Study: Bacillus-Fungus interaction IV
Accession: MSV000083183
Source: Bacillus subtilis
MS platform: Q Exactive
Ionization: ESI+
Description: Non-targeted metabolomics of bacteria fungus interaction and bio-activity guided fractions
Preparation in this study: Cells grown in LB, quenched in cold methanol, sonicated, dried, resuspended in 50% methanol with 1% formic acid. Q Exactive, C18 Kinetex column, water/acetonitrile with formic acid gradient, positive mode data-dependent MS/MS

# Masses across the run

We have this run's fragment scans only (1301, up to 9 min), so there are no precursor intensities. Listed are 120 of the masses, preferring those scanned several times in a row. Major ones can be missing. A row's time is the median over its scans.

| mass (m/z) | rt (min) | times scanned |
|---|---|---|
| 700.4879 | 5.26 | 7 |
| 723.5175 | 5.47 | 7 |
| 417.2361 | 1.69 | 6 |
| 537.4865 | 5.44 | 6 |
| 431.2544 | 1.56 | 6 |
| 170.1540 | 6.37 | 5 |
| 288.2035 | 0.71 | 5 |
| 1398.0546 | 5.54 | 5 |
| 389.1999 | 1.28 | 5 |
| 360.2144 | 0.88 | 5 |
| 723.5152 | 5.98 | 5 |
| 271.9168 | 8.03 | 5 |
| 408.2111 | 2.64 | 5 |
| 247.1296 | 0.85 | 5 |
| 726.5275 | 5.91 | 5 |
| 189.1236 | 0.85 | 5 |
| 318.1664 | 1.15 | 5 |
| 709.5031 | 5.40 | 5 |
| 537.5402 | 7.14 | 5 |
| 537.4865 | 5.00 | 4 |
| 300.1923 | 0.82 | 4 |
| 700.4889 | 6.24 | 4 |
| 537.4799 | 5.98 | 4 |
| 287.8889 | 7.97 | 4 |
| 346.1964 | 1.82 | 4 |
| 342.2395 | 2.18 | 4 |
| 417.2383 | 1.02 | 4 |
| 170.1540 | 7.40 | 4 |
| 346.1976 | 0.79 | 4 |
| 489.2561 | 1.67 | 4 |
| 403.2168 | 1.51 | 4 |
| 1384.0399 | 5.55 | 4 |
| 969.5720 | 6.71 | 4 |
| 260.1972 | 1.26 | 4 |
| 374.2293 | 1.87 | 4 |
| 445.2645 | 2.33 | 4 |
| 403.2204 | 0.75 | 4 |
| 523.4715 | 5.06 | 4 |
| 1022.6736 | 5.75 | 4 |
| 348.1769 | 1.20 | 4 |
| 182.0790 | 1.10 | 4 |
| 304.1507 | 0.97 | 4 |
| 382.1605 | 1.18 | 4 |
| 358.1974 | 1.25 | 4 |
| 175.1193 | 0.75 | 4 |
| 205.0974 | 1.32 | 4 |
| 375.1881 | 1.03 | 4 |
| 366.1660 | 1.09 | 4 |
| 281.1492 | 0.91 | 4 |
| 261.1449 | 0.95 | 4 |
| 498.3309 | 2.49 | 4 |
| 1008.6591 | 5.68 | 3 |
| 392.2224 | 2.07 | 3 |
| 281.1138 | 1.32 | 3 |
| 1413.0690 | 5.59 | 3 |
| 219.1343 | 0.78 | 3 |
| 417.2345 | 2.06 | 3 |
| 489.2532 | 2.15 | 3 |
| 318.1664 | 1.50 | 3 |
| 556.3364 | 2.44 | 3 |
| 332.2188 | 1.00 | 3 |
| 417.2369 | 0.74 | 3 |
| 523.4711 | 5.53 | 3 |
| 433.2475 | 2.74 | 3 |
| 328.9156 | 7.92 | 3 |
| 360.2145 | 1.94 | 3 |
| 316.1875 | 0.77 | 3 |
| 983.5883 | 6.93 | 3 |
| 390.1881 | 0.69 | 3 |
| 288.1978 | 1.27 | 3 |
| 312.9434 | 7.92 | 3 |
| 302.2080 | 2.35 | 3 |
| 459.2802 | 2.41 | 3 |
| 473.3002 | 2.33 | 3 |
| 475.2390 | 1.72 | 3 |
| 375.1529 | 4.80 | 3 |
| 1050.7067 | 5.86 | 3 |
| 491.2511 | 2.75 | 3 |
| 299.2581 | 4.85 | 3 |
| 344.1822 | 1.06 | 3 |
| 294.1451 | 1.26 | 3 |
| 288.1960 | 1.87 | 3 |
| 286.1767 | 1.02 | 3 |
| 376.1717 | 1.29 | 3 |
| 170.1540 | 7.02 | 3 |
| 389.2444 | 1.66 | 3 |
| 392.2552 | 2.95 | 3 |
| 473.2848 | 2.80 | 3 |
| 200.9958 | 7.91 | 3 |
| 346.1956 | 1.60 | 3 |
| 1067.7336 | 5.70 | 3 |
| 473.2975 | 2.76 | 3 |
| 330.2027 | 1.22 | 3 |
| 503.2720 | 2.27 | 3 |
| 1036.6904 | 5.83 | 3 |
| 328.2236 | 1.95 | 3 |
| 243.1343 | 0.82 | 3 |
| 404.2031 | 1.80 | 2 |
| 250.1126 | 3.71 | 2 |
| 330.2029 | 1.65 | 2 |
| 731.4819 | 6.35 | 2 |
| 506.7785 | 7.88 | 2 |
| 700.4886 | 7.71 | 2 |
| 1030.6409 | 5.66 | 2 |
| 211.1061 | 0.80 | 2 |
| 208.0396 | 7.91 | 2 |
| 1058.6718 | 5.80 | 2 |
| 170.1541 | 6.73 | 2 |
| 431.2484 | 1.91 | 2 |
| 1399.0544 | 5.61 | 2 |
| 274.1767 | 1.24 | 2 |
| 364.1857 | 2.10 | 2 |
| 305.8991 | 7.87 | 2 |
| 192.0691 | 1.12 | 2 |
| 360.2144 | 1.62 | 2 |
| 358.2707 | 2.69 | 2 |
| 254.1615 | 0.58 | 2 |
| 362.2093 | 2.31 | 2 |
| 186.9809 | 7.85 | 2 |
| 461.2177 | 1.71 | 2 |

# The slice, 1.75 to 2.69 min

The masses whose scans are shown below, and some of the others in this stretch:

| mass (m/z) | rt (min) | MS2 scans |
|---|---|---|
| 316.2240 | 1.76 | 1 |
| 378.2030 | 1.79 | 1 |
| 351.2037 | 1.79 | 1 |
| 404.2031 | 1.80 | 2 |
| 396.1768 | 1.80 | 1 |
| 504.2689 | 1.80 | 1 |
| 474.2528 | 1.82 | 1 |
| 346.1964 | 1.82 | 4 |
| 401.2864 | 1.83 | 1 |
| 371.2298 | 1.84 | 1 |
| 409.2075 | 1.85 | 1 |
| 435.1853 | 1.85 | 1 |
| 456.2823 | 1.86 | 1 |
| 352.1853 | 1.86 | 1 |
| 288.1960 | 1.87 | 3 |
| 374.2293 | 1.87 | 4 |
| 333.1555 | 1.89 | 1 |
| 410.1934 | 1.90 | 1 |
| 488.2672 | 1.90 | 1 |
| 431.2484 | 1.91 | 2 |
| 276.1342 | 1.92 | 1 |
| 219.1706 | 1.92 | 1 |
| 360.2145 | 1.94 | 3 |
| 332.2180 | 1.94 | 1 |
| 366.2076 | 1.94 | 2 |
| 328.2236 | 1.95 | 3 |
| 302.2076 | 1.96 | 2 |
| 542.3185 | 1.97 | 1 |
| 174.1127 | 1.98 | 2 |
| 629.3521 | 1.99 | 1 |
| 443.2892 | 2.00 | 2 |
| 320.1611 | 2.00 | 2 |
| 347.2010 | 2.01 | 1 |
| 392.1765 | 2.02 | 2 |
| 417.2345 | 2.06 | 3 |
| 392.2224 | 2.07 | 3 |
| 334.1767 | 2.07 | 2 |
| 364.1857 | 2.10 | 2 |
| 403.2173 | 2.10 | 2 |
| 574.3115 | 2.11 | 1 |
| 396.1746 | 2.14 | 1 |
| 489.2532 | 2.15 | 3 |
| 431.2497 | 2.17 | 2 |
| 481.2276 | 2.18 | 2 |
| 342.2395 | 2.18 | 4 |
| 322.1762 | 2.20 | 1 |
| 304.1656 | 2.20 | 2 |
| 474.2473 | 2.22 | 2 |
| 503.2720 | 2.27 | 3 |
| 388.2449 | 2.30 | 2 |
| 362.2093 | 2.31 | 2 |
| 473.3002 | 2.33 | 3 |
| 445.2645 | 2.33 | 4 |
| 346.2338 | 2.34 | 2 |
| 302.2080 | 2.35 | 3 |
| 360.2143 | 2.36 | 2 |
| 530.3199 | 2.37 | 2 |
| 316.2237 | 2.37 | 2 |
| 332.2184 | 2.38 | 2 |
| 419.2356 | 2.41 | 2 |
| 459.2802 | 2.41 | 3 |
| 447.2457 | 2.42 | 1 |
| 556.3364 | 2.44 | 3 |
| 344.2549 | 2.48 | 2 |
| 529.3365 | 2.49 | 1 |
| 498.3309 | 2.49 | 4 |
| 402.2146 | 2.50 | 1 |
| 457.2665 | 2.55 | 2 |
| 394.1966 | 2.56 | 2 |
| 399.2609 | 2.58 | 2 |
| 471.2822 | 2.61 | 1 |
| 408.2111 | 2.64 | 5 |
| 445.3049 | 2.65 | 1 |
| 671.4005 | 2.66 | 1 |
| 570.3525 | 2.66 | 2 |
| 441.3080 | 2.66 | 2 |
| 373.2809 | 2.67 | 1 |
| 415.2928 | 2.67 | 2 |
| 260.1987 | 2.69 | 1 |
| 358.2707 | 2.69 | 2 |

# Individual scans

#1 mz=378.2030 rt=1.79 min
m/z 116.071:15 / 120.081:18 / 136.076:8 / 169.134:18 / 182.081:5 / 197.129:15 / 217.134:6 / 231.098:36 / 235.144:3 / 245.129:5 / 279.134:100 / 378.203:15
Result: [M+H]+ of C19H27N3O5; a weak lead is Val-Pro-Tyr, CC(C)C(N)C(=O)N1CCCC1C(=O)NC(Cc1ccc(O)cc1)C(=O)O or something close to it. Class: Carboxylic acids and derivatives.
Peaks:
  378.203 C19H28N3O5+ (precursor)
  279.134 C14H19N2O4+ (C5H9NO lost)
  245.129 C14H17N2O2+
  231.098 C9H15N2O5+
  217.134 C13H17N2O+
  197.129 C10H17N2O2+
  182.081 C9H12NO3+
  169.134 C9H17N2O+
  136.076 C8H10NO+
  120.081 C8H10N+
  116.071 C5H10NO2+

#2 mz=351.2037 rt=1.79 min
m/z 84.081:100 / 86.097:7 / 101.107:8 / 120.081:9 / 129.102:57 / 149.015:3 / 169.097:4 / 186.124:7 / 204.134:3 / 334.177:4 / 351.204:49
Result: [M+H]+ of C17H26N4O4; probably Lys-Gly-Phe, NCCCCC(N)C(=O)NCC(=O)NC(Cc1ccccc1)C(=O)O or a near isomer. Class: Polypeptides.
Peaks:
  351.204 C17H27N4O4+ (precursor)
  186.124 C8H16N3O2+
  169.097 C8H13N2O2+
  129.102 C6H13N2O+
  120.081 C8H10N+
  101.107 C5H13N2+
  86.097 C5H12N+
  84.081 C5H10N+

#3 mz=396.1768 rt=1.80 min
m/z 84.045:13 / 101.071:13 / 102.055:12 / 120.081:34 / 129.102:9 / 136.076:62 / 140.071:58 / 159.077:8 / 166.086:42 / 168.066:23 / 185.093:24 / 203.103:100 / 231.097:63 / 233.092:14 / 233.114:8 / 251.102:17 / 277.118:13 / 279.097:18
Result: C18H26N3O7+; most likely C18H25N3O7 as [M+H]+. No structure assigned.
Peaks:
  279.097 C13H15N2O5+
  277.118 C14H17N2O4+
  251.102 C12H15N2O4+
  233.114 C9H17N2O5+
  233.092 C12H13N2O3+
  231.097 C9H15N2O5+
  203.103 C8H15N2O4+
  185.093 C8H13N2O3+
  168.066 C8H10NO3+
  166.086 C9H12NO2+
  159.077 C6H11N2O3+
  140.071 C7H10NO2+
  136.076 C8H10NO+
  129.102 C6H13N2O+
  120.081 C8H10N+
  102.055 C4H8NO2+
  101.071 C4H9N2O+
  84.045 C4H6NO+

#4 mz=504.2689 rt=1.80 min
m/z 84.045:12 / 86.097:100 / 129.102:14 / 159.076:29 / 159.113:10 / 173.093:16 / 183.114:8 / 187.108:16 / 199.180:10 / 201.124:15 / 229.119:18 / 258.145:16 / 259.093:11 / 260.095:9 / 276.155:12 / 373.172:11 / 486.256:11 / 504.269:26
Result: C21H38N5O9+; most likely C21H37N5O9 as [M+H]+. No structure assigned. A better scan would help confirm this.
Peaks:
  504.269 C21H38N5O9+ (precursor)
  486.256 C21H36N5O8+ (H2O lost)
  373.172 C15H25N4O7+
  276.155 C11H22N3O5+
  259.093 C10H15N2O6+
  258.145 C11H20N3O4+
  229.119 C10H17N2O4+
  201.124 C9H17N2O3+
  199.180 C11H23N2O+
  187.108 C8H15N2O3+
  183.114 C9H15N2O2+
  173.093 C7H13N2O3+
  159.113 C7H15N2O2+
  159.076 C6H11N2O3+
  129.102 C6H13N2O+
  86.097 C5H12N+
  84.045 C4H6NO+

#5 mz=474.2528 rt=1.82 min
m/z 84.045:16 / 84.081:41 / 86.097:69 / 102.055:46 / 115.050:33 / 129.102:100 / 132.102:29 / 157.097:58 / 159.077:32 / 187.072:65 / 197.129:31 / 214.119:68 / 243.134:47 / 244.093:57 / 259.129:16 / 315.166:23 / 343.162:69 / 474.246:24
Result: By mass alone: 159.077 C6H11N2O3+, 132.102 C6H14NO2+, 115.050 C4H7N2O2+, 102.055 C4H8NO2+, 86.097 C5H12N+, 84.081 C5H10N+, 84.045 C4H6NO+. Commonly read as 86.097 (leucine or isoleucine immonium), 84.081 (lysine or pipecolate immonium), 84.045 (glutamate or glutamine fragment), though other structures fit.

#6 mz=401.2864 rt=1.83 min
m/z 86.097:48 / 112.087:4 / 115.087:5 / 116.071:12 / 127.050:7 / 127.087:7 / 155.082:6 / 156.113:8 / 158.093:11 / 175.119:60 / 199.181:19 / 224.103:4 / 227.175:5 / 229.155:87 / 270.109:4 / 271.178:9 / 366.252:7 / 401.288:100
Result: [M+H]+ of C18H36N6O4; a weak lead is Ile-Arg-Leu, CCC(C)C(N)C(=O)NC(CCCN=C(N)N)C(=O)NC(CC(C)C)C(=O)O or something close to it. Class: Polypeptides.
Peaks:
  401.288 C18H37N6O4+ (precursor)
  366.252 C18H32N5O3+ (H2O + NH3 lost)
  229.155 C11H21N2O3+
  227.175 C12H23N2O2+
  199.181 C11H23N2O+
  175.119 C6H15N4O2+
  158.093 C6H12N3O2+
  156.113 C7H14N3O+
  155.082 C7H11N2O2+
  127.087 C6H11N2O+
  127.050 C5H7N2O2+
  116.071 C5H10NO2+
  115.087 C5H11N2O+
  112.087 C5H10N3+
  86.097 C5H12N+

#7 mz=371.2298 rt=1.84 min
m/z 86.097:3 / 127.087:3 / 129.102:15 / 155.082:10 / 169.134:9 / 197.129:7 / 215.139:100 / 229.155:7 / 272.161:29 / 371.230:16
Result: C17H31N4O5+; most likely C17H30N4O5 as [M+H]+. No structure assigned. Class: Polypeptides.
Candidates for C17H30N4O5 [M+H]+, with the chance of each:
  CC(C)C(N)C(=O)NCC(=O)N1CCCC1C(=O)NC(C(=O)O)C(C)C (in silico) 13%
  CC(C)C(N)C(=O)N1CCCC1C(=O)NCC(=O)NC(C(=O)O)C(C)C 12%
  something else 75%
Peaks:
  371.230 C17H31N4O5+ (precursor)
  272.161 C12H22N3O4+ (C5H9NO lost)
  229.155 C11H21N2O3+
  215.139 C10H19N2O3+
  197.129 C10H17N2O2+
  169.134 C9H17N2O+
  155.082 C7H11N2O2+
  129.102 C6H13N2O+

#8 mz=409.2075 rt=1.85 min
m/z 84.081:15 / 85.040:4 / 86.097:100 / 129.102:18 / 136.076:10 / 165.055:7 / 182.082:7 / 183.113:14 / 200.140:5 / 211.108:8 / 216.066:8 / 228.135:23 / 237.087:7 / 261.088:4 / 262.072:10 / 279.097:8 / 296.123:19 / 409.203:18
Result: [M+H]+ of C19H28N4O6; a weak lead is Ile-Asn-Tyr, CCC(C)C(N)C(=O)NC(CC(N)=O)C(=O)NC(Cc1ccc(O)cc1)C(=O)O or something close to it. Class: Polypeptides.
Candidates for C19H28N4O6 [M+H]+, with the chance of each:
  Ile-Asn-Tyr, CCC(C)C(N)C(=O)NC(CC(N)=O)C(=O)NC(Cc1ccc(O)cc1)C(=O)O 17%
  Leu-Asn-Tyr, CC(C)CC(N)C(=O)NC(CC(N)=O)C(=O)NC(Cc1ccc(O)cc1)C(=O)O 14%
  something else 69%
Peaks:
  296.123 C13H18N3O5+
  279.097 C13H15N2O5+
  262.072 C13H12NO5+
  261.088 C13H13N2O4+
  237.087 C11H13N2O4+
  228.135 C10H18N3O3+
  216.066 C12H10NO3+
  211.108 C10H15N2O3+
  200.140 C9H18N3O2+
  183.113 C9H15N2O2+
  182.082 C9H12NO3+
  165.055 C9H9O3+
  136.076 C8H10NO+
  129.102 C6H13N2O+
  86.097 C5H12N+
  85.040 C3H5N2O+
  84.081 C5H10N+

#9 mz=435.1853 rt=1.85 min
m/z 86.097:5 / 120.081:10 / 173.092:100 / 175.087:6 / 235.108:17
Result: Candidate ion formulas, none certain: C18H28N4NaO7+, score 0.09. By mass alone: 173.092 C7H13N2O3+, 120.081 C8H10N+.

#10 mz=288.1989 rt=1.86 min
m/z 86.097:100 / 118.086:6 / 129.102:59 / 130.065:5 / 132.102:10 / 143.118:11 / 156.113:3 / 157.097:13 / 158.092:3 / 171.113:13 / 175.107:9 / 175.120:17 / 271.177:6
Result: By mass alone: 118.086 C5H12NO2+, 86.097 C5H12N+. Commonly read as 86.097 (leucine or isoleucine immonium), though other structures fit.

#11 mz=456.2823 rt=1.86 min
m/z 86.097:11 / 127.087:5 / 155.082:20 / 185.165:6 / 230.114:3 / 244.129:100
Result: Tentative composition C21H38N5O6+.
Peaks:
  244.129 C10H18N3O4+
  185.165 C10H21N2O+
  155.082 C7H11N2O2+
  127.087 C6H11N2O+
  86.097 C5H12N+

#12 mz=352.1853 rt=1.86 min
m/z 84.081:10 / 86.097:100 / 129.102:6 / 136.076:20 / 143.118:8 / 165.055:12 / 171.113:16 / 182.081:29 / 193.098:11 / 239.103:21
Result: C17H26N3O5+; most likely C17H25N3O5 as [M+H]+. No structure assigned. Class: Polypeptides.
Candidates for C17H25N3O5 [M+H]+, with the chance of each:
  Leu-Gly-Tyr, CC(C)CC(N)C(=O)NCC(=O)NC(Cc1ccc(O)cc1)C(=O)O 51%
  Ile-Gly-Tyr, CCC(C)C(N)C(=O)NCC(=O)NC(Cc1ccc(O)cc1)C(=O)O 7%
  Gly-Leu-Tyr, CC(C)CC(NC(=O)CN)C(=O)NC(Cc1ccc(O)cc1)C(=O)O 4%
  something else 38%
Peaks:
  239.103 C11H15N2O4+
  193.098 C10H13N2O2+
  182.081 C9H12NO3+
  171.113 C8H15N2O2+
  165.055 C9H9O3+
  143.118 C7H15N2O+
  136.076 C8H10NO+
  129.102 C6H13N2O+
  86.097 C5H12N+
  84.081 C5H10N+

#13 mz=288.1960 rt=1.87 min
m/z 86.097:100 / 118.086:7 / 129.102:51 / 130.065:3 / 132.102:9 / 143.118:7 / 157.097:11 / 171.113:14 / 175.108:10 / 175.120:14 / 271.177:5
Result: By mass alone: 118.086 C5H12NO2+, 86.097 C5H12N+. Commonly read as 86.097 (leucine or isoleucine immonium), though other structures fit.

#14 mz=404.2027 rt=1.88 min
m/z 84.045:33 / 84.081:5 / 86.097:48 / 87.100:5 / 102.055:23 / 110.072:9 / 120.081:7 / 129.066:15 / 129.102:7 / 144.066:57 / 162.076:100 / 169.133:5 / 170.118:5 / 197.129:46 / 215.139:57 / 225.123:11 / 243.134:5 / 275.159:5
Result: C17H30N3O8+; most likely C17H29N3O8 as [M+H]+. No structure assigned.
Peaks:
  275.159 C12H23N2O5+
  243.134 C11H19N2O4+
  225.123 C11H17N2O3+
  215.139 C10H19N2O3+
  197.129 C10H17N2O2+
  170.118 C9H16NO2+
  169.133 C9H17N2O+
  162.076 C6H12NO4+
  144.066 C6H10NO3+
  129.102 C6H13N2O+
  129.066 C5H9N2O2+
  120.081 C8H10N+
  110.072 C5H8N3+
  102.055 C4H8NO2+
  86.097 C5H12N+
  84.081 C5H10N+
  84.045 C4H6NO+

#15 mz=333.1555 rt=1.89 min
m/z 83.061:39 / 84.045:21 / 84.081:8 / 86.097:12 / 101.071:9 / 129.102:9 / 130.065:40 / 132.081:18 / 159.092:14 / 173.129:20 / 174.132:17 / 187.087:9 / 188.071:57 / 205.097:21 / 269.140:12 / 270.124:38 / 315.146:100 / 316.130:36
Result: [M+H]+ of C16H20N4O4; a weak lead is Glutaminyl-tryptophan, NC(=O)CCC(N)C(=O)NC(Cc1c[nH]c2ccccc12)C(=O)O or something close to it. Class: Carboxylic acids and derivatives.
Peaks:
  316.130 C16H18N3O4+ (NH3 lost)
  315.146 C16H19N4O3+ (H2O lost)
  270.124 C15H16N3O2+ (CH5NO2 lost)
  269.140 C15H17N4O+ (CH2O2 + H2O lost)
  205.097 C11H13N2O2+
  188.071 C11H10NO2+
  187.087 C11H11N2O+
  173.129 C8H17N2O2+
  159.092 C10H11N2+
  132.081 C9H10N+
  130.065 C9H8N+
  129.102 C6H13N2O+
  101.071 C4H9N2O+
  86.097 C5H12N+
  84.081 C5H10N+
  84.045 C4H6NO+
  83.061 C4H7N2+

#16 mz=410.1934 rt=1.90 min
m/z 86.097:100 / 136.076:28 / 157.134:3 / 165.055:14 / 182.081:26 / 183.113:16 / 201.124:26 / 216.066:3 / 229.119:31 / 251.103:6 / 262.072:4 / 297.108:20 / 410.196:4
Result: C19H28N3O7+; most likely C19H27N3O7 as [M+H]+. No structure assigned. Class: Polypeptides.
Candidates for C19H27N3O7 [M+H]+, with the chance of each:
  Leu-Asp-Tyr, CC(C)CC(N)C(=O)NC(CC(=O)O)C(=O)NC(Cc1ccc(O)cc1)C(=O)O 24%
  Ile-Asp-Tyr, CCC(C)C(N)C(=O)NC(CC(=O)O)C(=O)NC(Cc1ccc(O)cc1)C(=O)O 13%
  something else 63%
Peaks:
  410.196 C19H28N3O7+ (precursor)
  297.108 C13H17N2O6+
  262.072 C13H12NO5+
  251.103 C12H15N2O4+
  229.119 C10H17N2O4+
  201.124 C9H17N2O3+
  183.113 C9H15N2O2+
  182.081 C9H12NO3+
  165.055 C9H9O3+
  136.076 C8H10NO+
  86.097 C5H12N+

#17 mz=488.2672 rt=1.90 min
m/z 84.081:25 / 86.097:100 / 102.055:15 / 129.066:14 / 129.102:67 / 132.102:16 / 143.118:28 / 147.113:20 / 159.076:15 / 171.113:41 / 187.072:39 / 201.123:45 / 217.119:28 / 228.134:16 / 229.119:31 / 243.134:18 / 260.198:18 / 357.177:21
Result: By mass alone: 159.076 C6H11N2O3+, 147.113 C6H15N2O2+, 143.118 C7H15N2O+, 129.066 C5H9N2O2+, 102.055 C4H8NO2+, 86.097 C5H12N+, 84.081 C5H10N+. Commonly read as 86.097 (leucine or isoleucine immonium), 84.081 (lysine or pipecolate immonium), though other structures fit.

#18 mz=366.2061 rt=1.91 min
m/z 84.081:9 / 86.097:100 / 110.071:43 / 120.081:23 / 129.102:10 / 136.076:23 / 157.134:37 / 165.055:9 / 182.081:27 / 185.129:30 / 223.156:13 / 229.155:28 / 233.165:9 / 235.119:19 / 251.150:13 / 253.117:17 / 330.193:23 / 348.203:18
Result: By mass alone: 157.134 C8H17N2O+, 120.081 C8H10N+, 86.097 C5H12N+, 84.081 C5H10N+. Commonly read as 120.081 (phenylalanine immonium), 86.097 (leucine or isoleucine immonium), though other structures fit.

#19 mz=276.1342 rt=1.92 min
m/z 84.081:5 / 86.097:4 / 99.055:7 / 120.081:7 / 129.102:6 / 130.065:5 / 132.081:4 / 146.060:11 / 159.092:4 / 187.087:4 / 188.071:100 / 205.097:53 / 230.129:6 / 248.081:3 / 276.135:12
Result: [M+H]+ of C14H17N3O3; probably Alanyl-tryptophan, CC(N)C(=O)NC(Cc1c[nH]c2ccccc12)C(=O)O or a near isomer. Class: Carboxylic acids and derivatives.
Peaks:
  276.135 C14H18N3O3+ (precursor)
  230.129 C13H16N3O+ (CH2O2 lost)
  205.097 C11H13N2O2+ (C3H5NO lost)
  188.071 C11H10NO2+ (C3H8N2O lost)
  187.087 C11H11N2O+ (C3H7NO2 lost)
  146.060 C9H8NO+
  132.081 C9H10N+
  130.065 C9H8N+
  129.102 C6H13N2O+
  120.081 C8H10N+
  99.055 C4H7N2O+
  86.097 C5H12N+
  84.081 C5H10N+

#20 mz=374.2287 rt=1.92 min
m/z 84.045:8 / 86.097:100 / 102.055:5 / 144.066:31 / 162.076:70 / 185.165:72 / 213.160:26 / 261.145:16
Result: C17H32N3O6+; most likely C17H31N3O6 as [M+H]+. No structure assigned.
Peaks:
  261.145 C11H21N2O5+
  213.160 C11H21N2O2+
  185.165 C10H21N2O+
  162.076 C6H12NO4+
  144.066 C6H10NO3+
  102.055 C4H8NO2+
  86.097 C5H12N+
  84.045 C4H6NO+

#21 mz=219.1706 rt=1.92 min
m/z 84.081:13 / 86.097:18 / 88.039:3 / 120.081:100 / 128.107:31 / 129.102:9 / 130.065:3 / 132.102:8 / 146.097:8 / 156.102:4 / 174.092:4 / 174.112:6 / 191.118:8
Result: Tentative composition C10H23N2O3+.
Peaks:
  174.112 C8H16NO3+ (C2H7N lost)
  156.102 C8H14NO2+
  132.102 C6H14NO2+ (C4H9NO lost)
  129.102 C6H13N2O+ (C4H10O2 lost)
  128.107 C7H14NO+ (C3H9NO2 lost)
  120.081 C8H10N+
  86.097 C5H12N+
  84.081 C5H10N+

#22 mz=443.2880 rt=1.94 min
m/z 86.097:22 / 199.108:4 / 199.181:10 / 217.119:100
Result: C21H39N4O6+; most likely C21H38N4O6 as [M+H]+. No structure assigned. Class: Polypeptides.
Peaks:
  217.119 C9H17N2O4+
  199.181 C11H23N2O+
  86.097 C5H12N+

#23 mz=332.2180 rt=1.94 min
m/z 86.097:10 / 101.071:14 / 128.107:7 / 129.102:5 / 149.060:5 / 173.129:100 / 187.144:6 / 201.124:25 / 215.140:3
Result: C15H30N3O5+; most likely C15H29N3O5 as [M+H]+. No structure assigned.
Candidates for C15H29N3O5 [M+H]+, with the chance of each:
  Thr-Val-Leu, CC(C)CC(NC(=O)C(NC(=O)C(N)C(C)O)C(C)C)C(=O)O 21%
  Thr-Val-Ile, CCC(C)C(NC(=O)C(NC(=O)C(N)C(C)O)C(C)C)C(=O)O 9%
  something else 70%
Peaks:
  201.124 C9H17N2O3+
  187.144 C9H19N2O2+
  173.129 C8H17N2O2+
  149.060 C9H9O2+
  129.102 C6H13N2O+
  128.107 C7H14NO+
  101.071 C4H9N2O+
  86.097 C5H12N+

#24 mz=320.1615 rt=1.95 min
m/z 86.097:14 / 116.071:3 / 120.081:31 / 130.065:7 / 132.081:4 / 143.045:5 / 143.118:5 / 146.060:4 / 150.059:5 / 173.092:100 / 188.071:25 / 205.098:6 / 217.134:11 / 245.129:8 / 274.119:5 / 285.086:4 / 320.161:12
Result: Tentative composition C16H22N3O4+.
Candidates for C16H21N3O4 [M+H]+, with the chance of each:
  Pro-Gly-Phe, O=C(CNC(=O)C1CCCN1)NC(Cc1ccccc1)C(=O)O 14%
  something else 86%
Peaks:
  320.161 C16H22N3O4+ (precursor)
  274.119 C14H16N3O3+ (C2H6O lost)
  245.129 C14H17N2O2+ (C2H5NO2 lost)
  217.134 C13H17N2O+
  205.098 C11H13N2O2+
  188.071 C11H10NO2+
  173.092 C7H13N2O3+
  146.060 C9H8NO+
  143.118 C7H15N2O+
  143.045 C5H7N2O3+
  130.065 C9H8N+
  120.081 C8H10N+
  86.097 C5H12N+

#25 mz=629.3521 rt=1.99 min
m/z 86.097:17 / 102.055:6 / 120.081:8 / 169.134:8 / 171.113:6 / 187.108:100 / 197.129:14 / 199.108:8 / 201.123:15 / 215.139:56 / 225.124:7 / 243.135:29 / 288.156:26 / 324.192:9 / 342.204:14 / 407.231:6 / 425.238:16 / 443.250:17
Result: C28H49N6O10+; most likely C28H48N6O10 as [M+H]+. No structure assigned.
Peaks:
  443.250 C20H35N4O7+
  342.204 C16H28N3O5+
  324.192 C16H26N3O4+
  288.156 C12H22N3O5+
  225.124 C11H17N2O3+
  215.139 C10H19N2O3+
  201.123 C9H17N2O3+
  199.108 C9H15N2O3+
  197.129 C10H17N2O2+
  187.108 C8H15N2O3+
  171.113 C8H15N2O2+
  169.134 C9H17N2O+
  120.081 C8H10N+
  102.055 C4H8NO2+
  86.097 C5H12N+

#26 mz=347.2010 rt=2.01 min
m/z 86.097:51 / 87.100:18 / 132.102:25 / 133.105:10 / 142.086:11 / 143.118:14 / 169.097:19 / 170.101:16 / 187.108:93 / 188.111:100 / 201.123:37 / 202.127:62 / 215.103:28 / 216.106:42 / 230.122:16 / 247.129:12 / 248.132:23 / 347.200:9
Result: C15H28N3O6+; most likely C15H27N3O6 as [M+H]+. No structure assigned. The selected precursor is its M+1 isotope peak.

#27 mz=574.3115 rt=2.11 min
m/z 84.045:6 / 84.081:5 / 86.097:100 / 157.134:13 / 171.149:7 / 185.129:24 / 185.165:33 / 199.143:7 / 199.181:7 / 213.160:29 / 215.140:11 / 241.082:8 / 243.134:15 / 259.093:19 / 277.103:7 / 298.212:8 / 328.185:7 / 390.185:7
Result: C25H44N5O10+; most likely C25H43N5O10 as [M+H]+. No structure assigned.
Peaks:
  298.212 C15H28N3O3+
  259.093 C10H15N2O6+
  243.134 C11H19N2O4+
  241.082 C10H13N2O5+
  215.140 C10H19N2O3+
  213.160 C11H21N2O2+
  199.181 C11H23N2O+
  199.143 C10H19N2O2+
  185.165 C10H21N2O+
  185.129 C9H17N2O2+
  171.149 C9H19N2O+
  157.134 C8H17N2O+
  86.097 C5H12N+
  84.081 C5H10N+
  84.045 C4H6NO+

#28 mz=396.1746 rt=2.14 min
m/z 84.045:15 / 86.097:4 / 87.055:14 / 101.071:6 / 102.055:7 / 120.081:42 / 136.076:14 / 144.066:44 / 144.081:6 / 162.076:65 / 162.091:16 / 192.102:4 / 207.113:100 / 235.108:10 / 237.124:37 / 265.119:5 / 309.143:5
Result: C18H26N3O7+; most likely C18H25N3O7 as [M+H]+. No structure assigned. Class: Polypeptides.
Candidates for C18H25N3O7 [M+H]+, with the chance of each:
  COC(=O)C(CCC(=O)O)NC(=O)C(Cc1ccccc1)NC(=O)C(N)CO (in silico) 11%
  something else 89%
Peaks:
  309.143 C15H21N2O5+ (C3H5NO2 lost)
  265.119 C13H17N2O4+
  237.124 C12H17N2O3+
  235.108 C12H15N2O3+
  207.113 C11H15N2O2+
  192.102 C11H14NO2+
  162.091 C10H12NO+
  162.076 C6H12NO4+
  144.081 C10H10N+
  144.066 C6H10NO3+
  136.076 C8H10NO+
  120.081 C8H10N+
  102.055 C4H8NO2+
  101.071 C4H9N2O+
  87.055 C3H7N2O+
  84.045 C4H6NO+

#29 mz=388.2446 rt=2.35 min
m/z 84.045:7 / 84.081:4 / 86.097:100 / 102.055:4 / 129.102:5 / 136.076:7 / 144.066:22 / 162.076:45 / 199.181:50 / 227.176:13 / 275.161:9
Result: C18H34N3O6+; most likely C18H33N3O6 as [M+H]+. No structure assigned.
Peaks:
  275.161 C12H23N2O5+
  227.176 C12H23N2O2+
  199.181 C11H23N2O+
  162.076 C6H12NO4+
  144.066 C6H10NO3+
  136.076 C8H10NO+
  129.102 C6H13N2O+
  86.097 C5H12N+
  84.081 C5H10N+
  84.045 C4H6NO+

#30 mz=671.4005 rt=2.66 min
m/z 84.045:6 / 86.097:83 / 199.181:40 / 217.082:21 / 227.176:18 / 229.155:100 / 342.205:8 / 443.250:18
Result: By mass alone: 86.097 C5H12N+, 84.045 C4H6NO+. Commonly read as 86.097 (leucine or isoleucine immonium), though other structures fit.

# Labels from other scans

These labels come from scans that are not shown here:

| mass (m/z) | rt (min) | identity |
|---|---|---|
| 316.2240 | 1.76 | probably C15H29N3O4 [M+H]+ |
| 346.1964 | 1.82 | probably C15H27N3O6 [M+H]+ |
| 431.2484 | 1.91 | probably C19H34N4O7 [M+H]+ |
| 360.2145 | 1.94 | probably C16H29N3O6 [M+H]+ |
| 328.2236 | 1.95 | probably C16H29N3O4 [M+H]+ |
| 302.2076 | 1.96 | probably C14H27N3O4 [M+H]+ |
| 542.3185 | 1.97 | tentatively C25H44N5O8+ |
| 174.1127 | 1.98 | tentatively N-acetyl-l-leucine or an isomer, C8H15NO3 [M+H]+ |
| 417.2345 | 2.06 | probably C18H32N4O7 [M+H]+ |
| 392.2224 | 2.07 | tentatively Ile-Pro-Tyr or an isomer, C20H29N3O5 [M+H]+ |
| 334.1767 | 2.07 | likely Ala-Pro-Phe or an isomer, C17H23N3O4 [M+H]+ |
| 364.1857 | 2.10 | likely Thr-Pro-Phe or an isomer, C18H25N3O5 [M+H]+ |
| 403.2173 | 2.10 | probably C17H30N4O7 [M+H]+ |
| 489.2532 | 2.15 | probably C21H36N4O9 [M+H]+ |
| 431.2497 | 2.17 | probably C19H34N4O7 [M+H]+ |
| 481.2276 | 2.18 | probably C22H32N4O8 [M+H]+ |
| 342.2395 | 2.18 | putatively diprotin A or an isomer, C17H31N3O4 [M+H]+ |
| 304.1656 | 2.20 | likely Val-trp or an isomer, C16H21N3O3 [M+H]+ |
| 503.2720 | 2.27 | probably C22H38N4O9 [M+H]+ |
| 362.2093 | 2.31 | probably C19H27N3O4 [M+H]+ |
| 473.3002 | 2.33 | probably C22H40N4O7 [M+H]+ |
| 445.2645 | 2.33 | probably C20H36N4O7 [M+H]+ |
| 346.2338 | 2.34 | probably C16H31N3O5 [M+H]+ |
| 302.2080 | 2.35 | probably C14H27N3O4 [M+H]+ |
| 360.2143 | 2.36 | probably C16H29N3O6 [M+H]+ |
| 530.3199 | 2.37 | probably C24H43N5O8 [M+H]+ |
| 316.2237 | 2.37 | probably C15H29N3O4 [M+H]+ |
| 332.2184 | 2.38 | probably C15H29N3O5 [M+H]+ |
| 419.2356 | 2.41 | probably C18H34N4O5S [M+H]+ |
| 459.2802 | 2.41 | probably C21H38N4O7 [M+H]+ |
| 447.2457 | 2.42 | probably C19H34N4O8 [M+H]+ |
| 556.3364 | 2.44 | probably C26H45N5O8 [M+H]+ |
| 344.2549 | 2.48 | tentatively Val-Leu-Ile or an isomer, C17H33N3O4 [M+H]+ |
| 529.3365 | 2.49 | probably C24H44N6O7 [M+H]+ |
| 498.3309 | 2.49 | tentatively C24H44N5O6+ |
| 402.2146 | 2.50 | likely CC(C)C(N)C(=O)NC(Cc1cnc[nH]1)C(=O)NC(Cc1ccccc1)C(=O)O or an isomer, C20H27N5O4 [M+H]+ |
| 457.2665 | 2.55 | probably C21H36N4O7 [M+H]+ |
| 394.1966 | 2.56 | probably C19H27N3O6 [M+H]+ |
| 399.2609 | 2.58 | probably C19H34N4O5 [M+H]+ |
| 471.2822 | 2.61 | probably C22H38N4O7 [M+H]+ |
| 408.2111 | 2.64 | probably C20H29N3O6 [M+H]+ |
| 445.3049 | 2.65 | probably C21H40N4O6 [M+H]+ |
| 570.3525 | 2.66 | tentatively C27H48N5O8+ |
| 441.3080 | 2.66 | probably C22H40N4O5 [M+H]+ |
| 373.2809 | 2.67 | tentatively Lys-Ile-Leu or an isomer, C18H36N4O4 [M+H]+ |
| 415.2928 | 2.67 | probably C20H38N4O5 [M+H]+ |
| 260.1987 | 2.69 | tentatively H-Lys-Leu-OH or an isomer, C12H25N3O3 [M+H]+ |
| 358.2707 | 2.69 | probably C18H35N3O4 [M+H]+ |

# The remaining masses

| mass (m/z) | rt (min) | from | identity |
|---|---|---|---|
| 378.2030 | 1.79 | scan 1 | tentatively Val-Pro-Tyr or an isomer, C19H27N3O5 [M+H]+ |
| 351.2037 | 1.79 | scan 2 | likely Lys-Gly-Phe or an isomer, C17H26N4O4 [M+H]+ |
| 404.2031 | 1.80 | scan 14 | probably C17H29N3O8 [M+H]+ |
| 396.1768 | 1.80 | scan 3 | probably C18H25N3O7 [M+H]+ |
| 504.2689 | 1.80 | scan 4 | probably C21H37N5O9 [M+H]+ |
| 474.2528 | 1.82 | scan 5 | unknown |
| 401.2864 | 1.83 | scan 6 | tentatively Ile-Arg-Leu or an isomer, C18H36N6O4 [M+H]+ |
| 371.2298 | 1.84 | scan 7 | probably C17H30N4O5 [M+H]+ |
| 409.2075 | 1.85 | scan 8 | tentatively Ile-Asn-Tyr or an isomer, C19H28N4O6 [M+H]+ |
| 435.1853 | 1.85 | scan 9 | unknown |
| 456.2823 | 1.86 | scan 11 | tentatively C21H38N5O6+ |
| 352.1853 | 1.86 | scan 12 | probably C17H25N3O5 [M+H]+ |
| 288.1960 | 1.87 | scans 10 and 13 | unknown |
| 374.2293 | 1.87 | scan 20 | probably C17H31N3O6 [M+H]+ |
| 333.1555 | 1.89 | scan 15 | tentatively Glutaminyl-tryptophan or an isomer, C16H20N4O4 [M+H]+ |
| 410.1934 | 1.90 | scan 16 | probably C19H27N3O7 [M+H]+ |
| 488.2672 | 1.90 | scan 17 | unknown |
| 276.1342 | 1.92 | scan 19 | likely Alanyl-tryptophan or an isomer, C14H17N3O3 [M+H]+ |
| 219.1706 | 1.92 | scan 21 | tentatively C10H23N2O3+ |
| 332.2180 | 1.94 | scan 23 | probably C15H29N3O5 [M+H]+ |
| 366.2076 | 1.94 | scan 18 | unknown |
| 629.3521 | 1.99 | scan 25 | probably C28H48N6O10 [M+H]+ |
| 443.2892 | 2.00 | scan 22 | probably C21H38N4O6 [M+H]+ |
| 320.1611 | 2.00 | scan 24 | tentatively C16H22N3O4+ |
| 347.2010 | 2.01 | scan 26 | perhaps an isotope peak of C15H28N3O6+ |
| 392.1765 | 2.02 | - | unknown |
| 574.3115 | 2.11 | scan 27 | probably C25H43N5O10 [M+H]+ |
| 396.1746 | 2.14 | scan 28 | probably C18H25N3O7 [M+H]+ |
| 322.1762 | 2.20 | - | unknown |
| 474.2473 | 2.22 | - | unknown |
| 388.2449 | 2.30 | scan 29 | probably C18H33N3O6 [M+H]+ |
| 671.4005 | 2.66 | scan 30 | unknown |